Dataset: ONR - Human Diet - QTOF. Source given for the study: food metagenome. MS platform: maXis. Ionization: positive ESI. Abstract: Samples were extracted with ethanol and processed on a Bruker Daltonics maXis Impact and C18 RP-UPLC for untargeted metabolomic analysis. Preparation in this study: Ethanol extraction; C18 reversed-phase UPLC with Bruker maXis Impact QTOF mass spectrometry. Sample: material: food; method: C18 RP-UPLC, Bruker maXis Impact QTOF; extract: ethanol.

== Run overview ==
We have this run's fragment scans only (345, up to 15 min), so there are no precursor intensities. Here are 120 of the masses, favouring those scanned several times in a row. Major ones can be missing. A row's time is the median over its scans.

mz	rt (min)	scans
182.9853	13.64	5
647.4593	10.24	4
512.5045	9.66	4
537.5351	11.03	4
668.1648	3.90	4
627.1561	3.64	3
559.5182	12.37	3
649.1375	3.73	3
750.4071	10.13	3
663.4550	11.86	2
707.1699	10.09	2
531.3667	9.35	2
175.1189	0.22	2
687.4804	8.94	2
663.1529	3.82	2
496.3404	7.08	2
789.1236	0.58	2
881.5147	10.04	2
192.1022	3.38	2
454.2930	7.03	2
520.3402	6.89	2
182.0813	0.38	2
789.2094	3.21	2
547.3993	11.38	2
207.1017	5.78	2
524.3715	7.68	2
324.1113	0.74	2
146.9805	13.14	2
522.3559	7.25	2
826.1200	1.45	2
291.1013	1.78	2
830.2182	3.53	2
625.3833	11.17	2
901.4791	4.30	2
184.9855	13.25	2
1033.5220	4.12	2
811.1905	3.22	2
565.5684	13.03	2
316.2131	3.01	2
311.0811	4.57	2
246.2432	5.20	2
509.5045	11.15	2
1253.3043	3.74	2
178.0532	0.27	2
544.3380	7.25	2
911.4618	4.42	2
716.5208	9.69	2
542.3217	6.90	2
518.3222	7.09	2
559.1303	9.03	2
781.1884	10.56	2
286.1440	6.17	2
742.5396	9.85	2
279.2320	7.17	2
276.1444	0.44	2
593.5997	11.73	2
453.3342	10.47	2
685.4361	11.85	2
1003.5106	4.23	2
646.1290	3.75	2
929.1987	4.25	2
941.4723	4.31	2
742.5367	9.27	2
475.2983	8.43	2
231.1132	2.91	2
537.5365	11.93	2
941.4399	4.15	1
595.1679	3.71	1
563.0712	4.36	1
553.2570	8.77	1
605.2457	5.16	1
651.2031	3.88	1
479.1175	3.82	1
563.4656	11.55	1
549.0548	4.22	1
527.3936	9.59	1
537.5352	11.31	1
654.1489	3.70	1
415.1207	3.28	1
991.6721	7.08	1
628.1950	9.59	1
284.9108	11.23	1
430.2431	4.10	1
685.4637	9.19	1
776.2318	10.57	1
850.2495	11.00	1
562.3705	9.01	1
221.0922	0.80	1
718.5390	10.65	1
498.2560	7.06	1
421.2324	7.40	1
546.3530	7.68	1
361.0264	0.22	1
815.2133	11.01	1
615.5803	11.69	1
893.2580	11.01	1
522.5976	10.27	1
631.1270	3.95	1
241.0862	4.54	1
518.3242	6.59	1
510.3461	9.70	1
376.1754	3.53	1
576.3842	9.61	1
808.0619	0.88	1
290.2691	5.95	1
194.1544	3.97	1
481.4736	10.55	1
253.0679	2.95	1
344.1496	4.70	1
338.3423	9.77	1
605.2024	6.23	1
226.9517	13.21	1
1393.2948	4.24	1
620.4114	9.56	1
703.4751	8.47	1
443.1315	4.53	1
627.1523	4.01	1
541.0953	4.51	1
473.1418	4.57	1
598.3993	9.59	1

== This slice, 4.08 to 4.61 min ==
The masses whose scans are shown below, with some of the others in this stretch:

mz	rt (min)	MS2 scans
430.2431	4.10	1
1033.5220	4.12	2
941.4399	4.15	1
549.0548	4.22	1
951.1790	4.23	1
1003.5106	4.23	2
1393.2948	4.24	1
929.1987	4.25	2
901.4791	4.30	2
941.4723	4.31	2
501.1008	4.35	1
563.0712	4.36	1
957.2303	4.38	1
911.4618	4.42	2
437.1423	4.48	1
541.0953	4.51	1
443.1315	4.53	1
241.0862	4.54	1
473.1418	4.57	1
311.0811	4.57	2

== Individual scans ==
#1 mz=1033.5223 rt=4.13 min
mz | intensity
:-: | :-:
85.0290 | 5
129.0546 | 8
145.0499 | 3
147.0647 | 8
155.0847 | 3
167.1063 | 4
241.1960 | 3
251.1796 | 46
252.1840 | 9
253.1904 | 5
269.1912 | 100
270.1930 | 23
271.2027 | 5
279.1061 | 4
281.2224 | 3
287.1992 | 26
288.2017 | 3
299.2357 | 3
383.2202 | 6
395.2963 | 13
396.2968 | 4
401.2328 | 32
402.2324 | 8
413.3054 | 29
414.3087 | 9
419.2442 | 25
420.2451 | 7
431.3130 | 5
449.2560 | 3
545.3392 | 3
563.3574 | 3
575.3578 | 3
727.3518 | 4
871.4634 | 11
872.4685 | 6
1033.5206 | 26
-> Small ions: 129.0546 C6H9O3+, 85.0290 C4H5O2+.

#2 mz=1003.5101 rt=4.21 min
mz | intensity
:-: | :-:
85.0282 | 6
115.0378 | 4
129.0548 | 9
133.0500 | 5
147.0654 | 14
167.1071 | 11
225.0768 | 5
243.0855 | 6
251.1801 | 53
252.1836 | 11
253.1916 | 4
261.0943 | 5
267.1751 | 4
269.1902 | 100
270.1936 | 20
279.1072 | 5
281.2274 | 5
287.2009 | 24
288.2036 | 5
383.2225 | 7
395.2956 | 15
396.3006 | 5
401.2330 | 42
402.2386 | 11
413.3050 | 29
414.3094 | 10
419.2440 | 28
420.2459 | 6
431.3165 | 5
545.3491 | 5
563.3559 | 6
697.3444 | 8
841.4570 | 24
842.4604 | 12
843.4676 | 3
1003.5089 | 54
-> Losses from the precursor: C6H10O5 to 841.4570. Small ions: 167.1071 C10H15O2+, 147.0654 C6H11O4+, 133.0500 C5H9O4+, 129.0548 C6H9O3+, 85.0282 C4H5O2+.

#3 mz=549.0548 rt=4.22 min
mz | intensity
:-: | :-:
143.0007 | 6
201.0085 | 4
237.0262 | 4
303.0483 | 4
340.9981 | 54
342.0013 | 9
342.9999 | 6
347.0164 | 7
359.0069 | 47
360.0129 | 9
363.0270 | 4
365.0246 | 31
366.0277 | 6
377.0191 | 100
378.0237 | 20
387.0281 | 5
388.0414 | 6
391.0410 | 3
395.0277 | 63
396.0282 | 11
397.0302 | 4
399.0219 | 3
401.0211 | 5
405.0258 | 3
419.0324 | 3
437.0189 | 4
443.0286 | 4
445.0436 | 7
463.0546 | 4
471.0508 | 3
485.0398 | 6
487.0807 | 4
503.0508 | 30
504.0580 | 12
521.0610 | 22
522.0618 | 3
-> Losses from the precursor: CO to 521.0610, CH2O2 to 503.0508.

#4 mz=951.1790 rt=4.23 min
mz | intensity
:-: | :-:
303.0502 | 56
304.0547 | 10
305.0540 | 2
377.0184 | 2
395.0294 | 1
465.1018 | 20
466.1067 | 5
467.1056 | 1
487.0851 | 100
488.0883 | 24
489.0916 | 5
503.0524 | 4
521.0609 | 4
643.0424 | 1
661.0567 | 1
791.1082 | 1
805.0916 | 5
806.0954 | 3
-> The ion is C42H40NaO24+. This ion alone may not settle the call. Estimated probability 0.93.
Annotated peaks: 303.0502: C15H11O7+ | 465.1018: C19H22NaO12+ | 487.0851: C21H20NaO12+

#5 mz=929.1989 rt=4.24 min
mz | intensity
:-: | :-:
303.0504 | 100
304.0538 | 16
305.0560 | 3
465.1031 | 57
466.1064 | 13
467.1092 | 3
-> The ion is C42H41O24+. Estimated probability 0.98. Likely class: Flavonoids.
Annotated peaks: 303.0504: C15H11O7+ | 465.1031: C21H21O12+

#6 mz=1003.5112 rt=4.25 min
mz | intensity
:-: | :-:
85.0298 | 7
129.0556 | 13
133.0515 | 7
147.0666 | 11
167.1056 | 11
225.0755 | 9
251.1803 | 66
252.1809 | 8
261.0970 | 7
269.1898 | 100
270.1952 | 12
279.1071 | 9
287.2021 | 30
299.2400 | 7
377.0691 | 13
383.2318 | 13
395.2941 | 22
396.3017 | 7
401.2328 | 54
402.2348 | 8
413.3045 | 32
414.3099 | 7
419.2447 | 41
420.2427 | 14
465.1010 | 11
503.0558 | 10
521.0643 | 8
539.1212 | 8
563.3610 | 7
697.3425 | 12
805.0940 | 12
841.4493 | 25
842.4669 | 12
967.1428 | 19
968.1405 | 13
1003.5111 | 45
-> Small ions: 147.0666 C7H7N4+, 133.0515 C6H5N4+.

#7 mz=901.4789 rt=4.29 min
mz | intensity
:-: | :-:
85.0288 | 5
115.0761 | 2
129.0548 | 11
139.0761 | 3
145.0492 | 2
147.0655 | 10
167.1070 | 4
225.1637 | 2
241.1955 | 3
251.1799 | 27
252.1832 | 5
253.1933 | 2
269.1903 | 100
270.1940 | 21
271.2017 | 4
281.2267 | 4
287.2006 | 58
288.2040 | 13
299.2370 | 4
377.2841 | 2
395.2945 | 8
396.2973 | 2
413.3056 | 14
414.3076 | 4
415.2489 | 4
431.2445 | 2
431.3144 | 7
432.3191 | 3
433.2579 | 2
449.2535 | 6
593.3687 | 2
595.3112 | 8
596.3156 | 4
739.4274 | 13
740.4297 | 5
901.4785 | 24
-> The ion is C45H73O18+. Estimated probability 0.97.
Chance of each structure: CC(CCC1(O)OC2CC3C4CC=C5CC(O)CC(OC6OC(CO)C(O)C(O)C6O)C5(C)C4CCC3(C)C2C1C)COC1OC(CO)C(O)C(O)C1OC1OC(C)C(O)C(O)C1O as [M+H-H2O]+: 15% | CC(CCC1(O)OC2CC3C4CC=C5CC(O)CC(OC6OC(CO)C(O)C(O)C6OC6OC(C)C(O)C(O)C6O)C5(C)C4CCC3(C)C2C1C)COC1OC(CO)C(O)C(O)C1O as [M+H-H2O]+: 9% | CC(CCC1(O)OC2CC3C4=CC=C5CC(OC6OC(CO)C(O)C(O)C6OC6OC(C)C(O)C(O)C6O)CCC5(C)C4CCC3(C)C2C1C)COC1OC(CO)C(O)C(O)C1O as [M+H]+: 8% | CC1CCC2(OC1)OC1CC3C4CC=C5CC(OC6OC(CO)C(O)C(OC7OC(CO)C(O)C(O)C7O)C6OC6OC(C)C(O)C(O)C6O)CC(O)C5(C)C4CCC3(C)C1C2C as [M+H]+: 4% | CC(CCC1(O)OC2CC3C4CC=C5CC(OC6OC(CO)C(O)C(O)C6OC6OC(C)C(O)C(O)C6O)CC(O)C5(C)C4CCC3(C)C2C1C)COC1OC(CO)C(O)C(O)C1O as [M+H-H2O]+ (in silico): 3% | none of these: 61%
Annotated peaks: 85.0288: C4H5O2+ | 129.0548: C6H9O3+ | 147.0655: C6H11O4+ | 167.1070: C10H15O2+ | 251.1799: C19H23+ | 269.1903: C19H25O+ | 281.2267: C21H29+ | 287.2006: C19H27O2+ | 395.2945: C27H39O2+ | 413.3056: C27H41O3+ | 449.2535: C25H37O7+ | 595.3112: C31H47O11+ | 739.4274: C39H63O13+ (C6H10O5 lost) | 901.4785: C45H73O18+ precursor

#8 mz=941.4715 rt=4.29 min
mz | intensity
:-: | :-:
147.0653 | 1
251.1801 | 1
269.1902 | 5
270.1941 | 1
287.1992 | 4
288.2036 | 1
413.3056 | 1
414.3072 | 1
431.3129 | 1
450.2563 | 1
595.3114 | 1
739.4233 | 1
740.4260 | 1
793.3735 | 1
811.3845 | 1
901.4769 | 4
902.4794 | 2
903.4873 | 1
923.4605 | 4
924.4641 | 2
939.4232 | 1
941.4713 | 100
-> C45H74NaO19+; most likely C45H74O19 as [M+Na]+. No structure assigned. Estimated probability 0.76.
Chance of each structure for C45H74O19 [M+Na]+: CC(CCC1(O)OC2CC3C4CC=C5CC(O)CC(OC6OC(CO)C(O)C(O)C6OC6OC(C)C(O)C(O)C6O)C5(C)C4CCC3(C)C2C1C)COC1OC(CO)C(O)C(O)C1O: 18% | CC(CCC1(O)OC2CC3(O)C4CC=C5CC(OC6OC(CO)C(O)C(O)C6OC6OC(C)C(O)C(O)C6O)CCC5(C)C4CCC3(C)C2C1C)COC1OC(CO)C(O)C(O)C1O: 6% | CC(CCC1(O)OC2CC3C4CC=C5CC(OC6OC(CO)C(OC7OC(C)C(O)C(O)C7O)C(O)C6O)CC(O)C5(C)C4CCC3(C)C2C1C)COC1OC(CO)C(O)C(O)C1O: 4% | CC(CCC1(O)OC2CC3C4CC=C5CC(O)CC(OC6OC(CO)C(O)C(O)C6O)C5(C)C4CCC3(C)C2C1C)COC1OC(CO)C(O)C(O)C1OC1OC(C)C(O)C(O)C1O: 4% | none of these: 68%
Annotated peaks: 147.0653: C6H11O4+ | 251.1801: C19H23+ | 269.1902: C19H25O+ | 287.1992: C17H28NaO2+ | 413.3056: C27H41O3+ | 431.3129: C25H44NaO4+ | 450.2563: C32H34O2+• | 739.4233: C37H64NaO13+ | 923.4605: C45H72NaO18+ (H2O lost) | 941.4713: C45H74NaO19+ precursor

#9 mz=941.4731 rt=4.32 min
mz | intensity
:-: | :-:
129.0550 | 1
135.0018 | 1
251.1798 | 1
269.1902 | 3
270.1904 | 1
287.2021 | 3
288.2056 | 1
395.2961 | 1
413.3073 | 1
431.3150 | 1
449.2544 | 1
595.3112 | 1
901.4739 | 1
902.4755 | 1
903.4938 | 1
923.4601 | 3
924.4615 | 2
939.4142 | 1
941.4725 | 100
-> C45H74NaO19+; most likely C45H74O19 as [M+Na]+. No structure assigned.

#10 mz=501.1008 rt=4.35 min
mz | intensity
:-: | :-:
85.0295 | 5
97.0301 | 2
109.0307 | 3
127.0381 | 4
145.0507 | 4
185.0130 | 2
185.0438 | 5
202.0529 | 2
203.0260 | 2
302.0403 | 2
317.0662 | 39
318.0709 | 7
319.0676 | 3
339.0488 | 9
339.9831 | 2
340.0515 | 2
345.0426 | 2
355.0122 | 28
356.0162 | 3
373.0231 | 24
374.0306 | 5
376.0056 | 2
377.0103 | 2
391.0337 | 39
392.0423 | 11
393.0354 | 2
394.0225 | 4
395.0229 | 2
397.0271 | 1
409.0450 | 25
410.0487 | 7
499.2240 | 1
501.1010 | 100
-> C22H22NaO12+; most likely C22H22O12 as [M+Na]+. No structure assigned.

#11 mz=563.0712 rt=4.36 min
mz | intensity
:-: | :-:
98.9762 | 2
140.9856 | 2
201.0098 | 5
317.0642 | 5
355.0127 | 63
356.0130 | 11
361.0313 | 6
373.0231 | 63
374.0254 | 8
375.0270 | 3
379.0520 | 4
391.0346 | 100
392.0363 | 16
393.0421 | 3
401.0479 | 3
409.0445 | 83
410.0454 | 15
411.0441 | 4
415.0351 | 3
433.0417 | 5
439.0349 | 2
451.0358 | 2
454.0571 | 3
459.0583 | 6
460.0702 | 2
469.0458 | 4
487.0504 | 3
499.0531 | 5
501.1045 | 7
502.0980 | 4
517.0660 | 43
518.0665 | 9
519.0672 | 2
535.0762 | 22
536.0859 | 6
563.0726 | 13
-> Losses from the precursor: CO to 535.0762, CH2O2 to 517.0660.

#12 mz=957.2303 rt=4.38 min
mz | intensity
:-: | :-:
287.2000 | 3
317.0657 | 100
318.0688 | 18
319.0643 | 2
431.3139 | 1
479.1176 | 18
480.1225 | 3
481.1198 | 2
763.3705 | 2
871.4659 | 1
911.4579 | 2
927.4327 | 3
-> Elutes with scan 10, and together they fit one molecule, C22H22O12, as [M+Na]+ there and [2M+H]+ here. The ion is then C44H45O24+.
Chance of each structure for C22H22O12 [2M+H]+: Isorhamnetin-3-O-glucoside, COc1cc(-c2oc3cc(O)cc(O)c3c(=O)c2OC2OC(CO)C(O)C(O)C2O)ccc1O: 9% | Rhamnetin 3-galactoside, COc1cc(O)c2c(=O)c(OC3OC(CO)C(O)C(O)C3O)c(-c3ccc(O)c(O)c3)oc2c1: 5% | none of these: 86%
Annotated peaks: 317.0657: C16H13O7+

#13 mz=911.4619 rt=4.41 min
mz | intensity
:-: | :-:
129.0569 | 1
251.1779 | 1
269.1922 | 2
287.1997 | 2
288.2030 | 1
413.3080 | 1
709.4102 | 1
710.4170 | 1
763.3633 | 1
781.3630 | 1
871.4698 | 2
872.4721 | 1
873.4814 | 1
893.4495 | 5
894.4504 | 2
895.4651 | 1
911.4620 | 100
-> Tentative composition C44H72NaO18+.

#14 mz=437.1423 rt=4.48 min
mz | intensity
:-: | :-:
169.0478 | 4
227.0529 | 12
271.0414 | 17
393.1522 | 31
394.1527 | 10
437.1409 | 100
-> C19H26NaO10+; most likely C19H26O10 as [M+Na]+. No structure assigned. Estimated probability 0.90.
Chance of each structure for C19H26O10 [M+Na]+: CCCCOc1ccc(OC2OC(COC(=O)CC(=O)O)C(O)C(O)C2O)cc1 (in silico): 9% | Cc1cc(OC2OC(COC(=O)CC(=O)O)C(O)C(O)C2O)c(C(C)C)cc1O: 5% | none of these: 86%
Annotated peaks: 169.0478: C6H10NaO4+ | 227.0529: C8H12NaO6+ | 393.1522: C18H26NaO8+ (CO2 lost) | 437.1409: C19H26NaO10+ precursor

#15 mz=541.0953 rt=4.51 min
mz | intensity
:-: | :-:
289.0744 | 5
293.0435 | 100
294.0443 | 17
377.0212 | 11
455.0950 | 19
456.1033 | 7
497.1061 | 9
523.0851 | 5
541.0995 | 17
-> Likely O=C(O)CC(=O)OCC1OC(Oc2cc(O)c3c(=O)cc(-c4ccc(O)cc4)oc3c2)C(O)C(O)C1O or a close isomer (C24H22O13, [M+Na]+). Estimated probability 0.82.
Chance of each structure for C24H22O13 [M+Na]+: O=C(O)CC(=O)OCC1OC(Oc2cc(O)c3c(=O)cc(-c4ccc(O)cc4)oc3c2)C(O)C(O)C1O: 16% | Malonylgenistin, O=C(O)CC(=O)OCC1OC(Oc2cc(O)c3c(=O)c(-c4ccc(O)cc4)coc3c2)C(O)C(O)C1O: 6% | none of these: 78%
Annotated peaks: 293.0435: C15H10NaO5+ | 455.0950: C21H20NaO10+ (C3H2O3 lost) | 497.1061: C23H22NaO11+ (CO2 lost) | 523.0851: C24H20NaO12+ (H2O lost) | 541.0995: C24H22NaO13+ precursor

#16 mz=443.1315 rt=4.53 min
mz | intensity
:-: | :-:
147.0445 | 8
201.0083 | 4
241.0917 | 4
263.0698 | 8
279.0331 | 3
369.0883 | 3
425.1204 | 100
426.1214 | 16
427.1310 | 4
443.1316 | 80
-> Tentative composition C21H24NaO9+. Estimated probability 0.86.
Annotated peaks: 147.0445: C9H7O2+ | 241.0917: C8H17O8+ | 425.1204: C21H22NaO8+ (H2O lost) | 443.1316: C21H24NaO9+ precursor

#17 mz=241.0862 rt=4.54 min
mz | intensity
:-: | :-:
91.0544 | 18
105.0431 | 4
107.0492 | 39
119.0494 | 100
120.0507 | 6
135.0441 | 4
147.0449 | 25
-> The ion is C15H13O3+. Estimated probability 1.00.
Chance of each structure for C15H12O3 [M+H]+: 3-(4-hydroxyphenyl)-2,3-dihydrochromen-4-one, O=C1c2ccccc2OCC1c1ccc(O)cc1: 17% | 3-(4-hydroxyphenyl)-3,4-dihydrochromen-2-one, O=C1Oc2ccccc2CC1c1ccc(O)cc1: 3% | none of these: 80%
Annotated peaks: 91.0544: C7H7+ (C8H6O3 lost) | 107.0492: C7H7O+ (C8H6O2 lost) | 119.0494: C8H7O+ (C7H6O2 lost) | 135.0441: C8H7O2+ (C7H6O lost) | 147.0449: C9H7O2+ (C6H6O lost)

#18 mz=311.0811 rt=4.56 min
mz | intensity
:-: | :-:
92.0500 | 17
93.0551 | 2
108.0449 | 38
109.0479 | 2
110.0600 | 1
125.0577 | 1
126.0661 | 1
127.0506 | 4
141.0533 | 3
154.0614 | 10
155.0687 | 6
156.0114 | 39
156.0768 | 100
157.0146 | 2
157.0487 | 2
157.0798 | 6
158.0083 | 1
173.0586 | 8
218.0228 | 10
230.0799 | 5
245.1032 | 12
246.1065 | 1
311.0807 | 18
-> Likely Sulfadimethoxine, COc1cc(NS(=O)(=O)c2ccc(N)cc2)nc(OC)n1 (C12H14N4O4S, [M+H]+). Estimated probability 0.79. Likely class: Benzene and substituted derivatives.
Chance of each structure for C12H14N4O4S [M+H]+: Sulfadimethoxine, COc1cc(NS(=O)(=O)c2ccc(N)cc2)nc(OC)n1: 79% | sulphamoprine, COc1cc(OC)nc(NS(=O)(=O)c2ccc(N)cc2)n1: 9% | Sulfadoxine, COc1ncnc(NS(=O)(=O)c2ccc(N)cc2)c1OC: 5% | none of these: 7%
Annotated peaks: 92.0500: C6H6N+ (*c1ccc(N)cc1) | 108.0449: C6H6NO+ | 154.0614: C6H8N3O2+ (*Nc1cc(OC)nc(OC)n1) | 156.0114: C6H6NO2S+ (*S(=O)(=O)c1ccc(N)cc1) | 156.0768: C6H10N3O2+ (*Nc1cc(OC)nc(OC)n1) | 218.0228: C6H8N3O4S+ (*S(=O)(=O)Nc1cc(OC)nc(OC)n1) | 245.1032: C12H13N4O2+ (H2O2S lost) | 311.0807: C12H15N4O4S+ precursor

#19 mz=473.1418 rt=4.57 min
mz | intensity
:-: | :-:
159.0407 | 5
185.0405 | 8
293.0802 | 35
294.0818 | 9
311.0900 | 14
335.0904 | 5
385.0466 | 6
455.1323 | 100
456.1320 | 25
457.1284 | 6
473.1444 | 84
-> C22H26NaO10+; most likely C22H26O10 as [M+Na]+. No structure assigned. Estimated probability 0.73.
Annotated peaks: 311.0900: C16H16NaO5+ (C6H10O5 lost) | 335.0904: C18H16NaO5+ (C4H10O5 lost) | 455.1323: C22H24NaO9+ (H2O lost) | 473.1444: C22H26NaO10+ precursor

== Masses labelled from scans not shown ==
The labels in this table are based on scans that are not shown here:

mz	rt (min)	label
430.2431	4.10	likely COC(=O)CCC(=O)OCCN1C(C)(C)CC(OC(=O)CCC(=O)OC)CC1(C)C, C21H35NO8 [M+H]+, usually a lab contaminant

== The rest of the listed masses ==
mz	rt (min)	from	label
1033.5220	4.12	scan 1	unknown
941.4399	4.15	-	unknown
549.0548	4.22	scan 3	unknown
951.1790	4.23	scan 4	probably C42H40NaO24+
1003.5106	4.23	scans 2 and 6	unknown
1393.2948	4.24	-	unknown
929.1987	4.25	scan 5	C42H41O24+
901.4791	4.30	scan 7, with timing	probably [M+H-H2O]+ of the molecule that gives 941.4723 (C45H74O19)
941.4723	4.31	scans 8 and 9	probably C45H74O19 [M+Na]+
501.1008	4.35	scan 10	probably C22H22O12 [M+Na]+
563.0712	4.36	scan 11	unknown
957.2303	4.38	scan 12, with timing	probably [2M+H]+ of the molecule that gives 501.1008 (C22H22O12)
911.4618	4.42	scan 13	tentatively C44H72NaO18+
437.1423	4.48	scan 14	probably C19H26O10 [M+Na]+
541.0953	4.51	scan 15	likely O=C(O)CC(=O)OCC1OC(Oc2cc(O)c3c(=O)cc(-c4ccc(O)cc4)oc3c2)C(O)C(O)C1O or an isomer, C24H22O13 [M+Na]+
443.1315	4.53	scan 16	tentatively C21H24NaO9+
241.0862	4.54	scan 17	C15H13O3+
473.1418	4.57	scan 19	probably C22H26O10 [M+Na]+
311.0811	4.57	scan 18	likely Sulfadimethoxine, C12H14N4O4S [M+H]+, often an added standard

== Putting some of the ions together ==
- At 4.31 min, 2 masses probably come from one molecule, C45H74O19: 941.4723 [M+Na]+ and 901.4791 [M+H-H2O]+.
- At 4.35 min, 2 masses probably come from one molecule, C22H22O12: 501.1008 [M+Na]+ and 957.2303 [2M+H]+.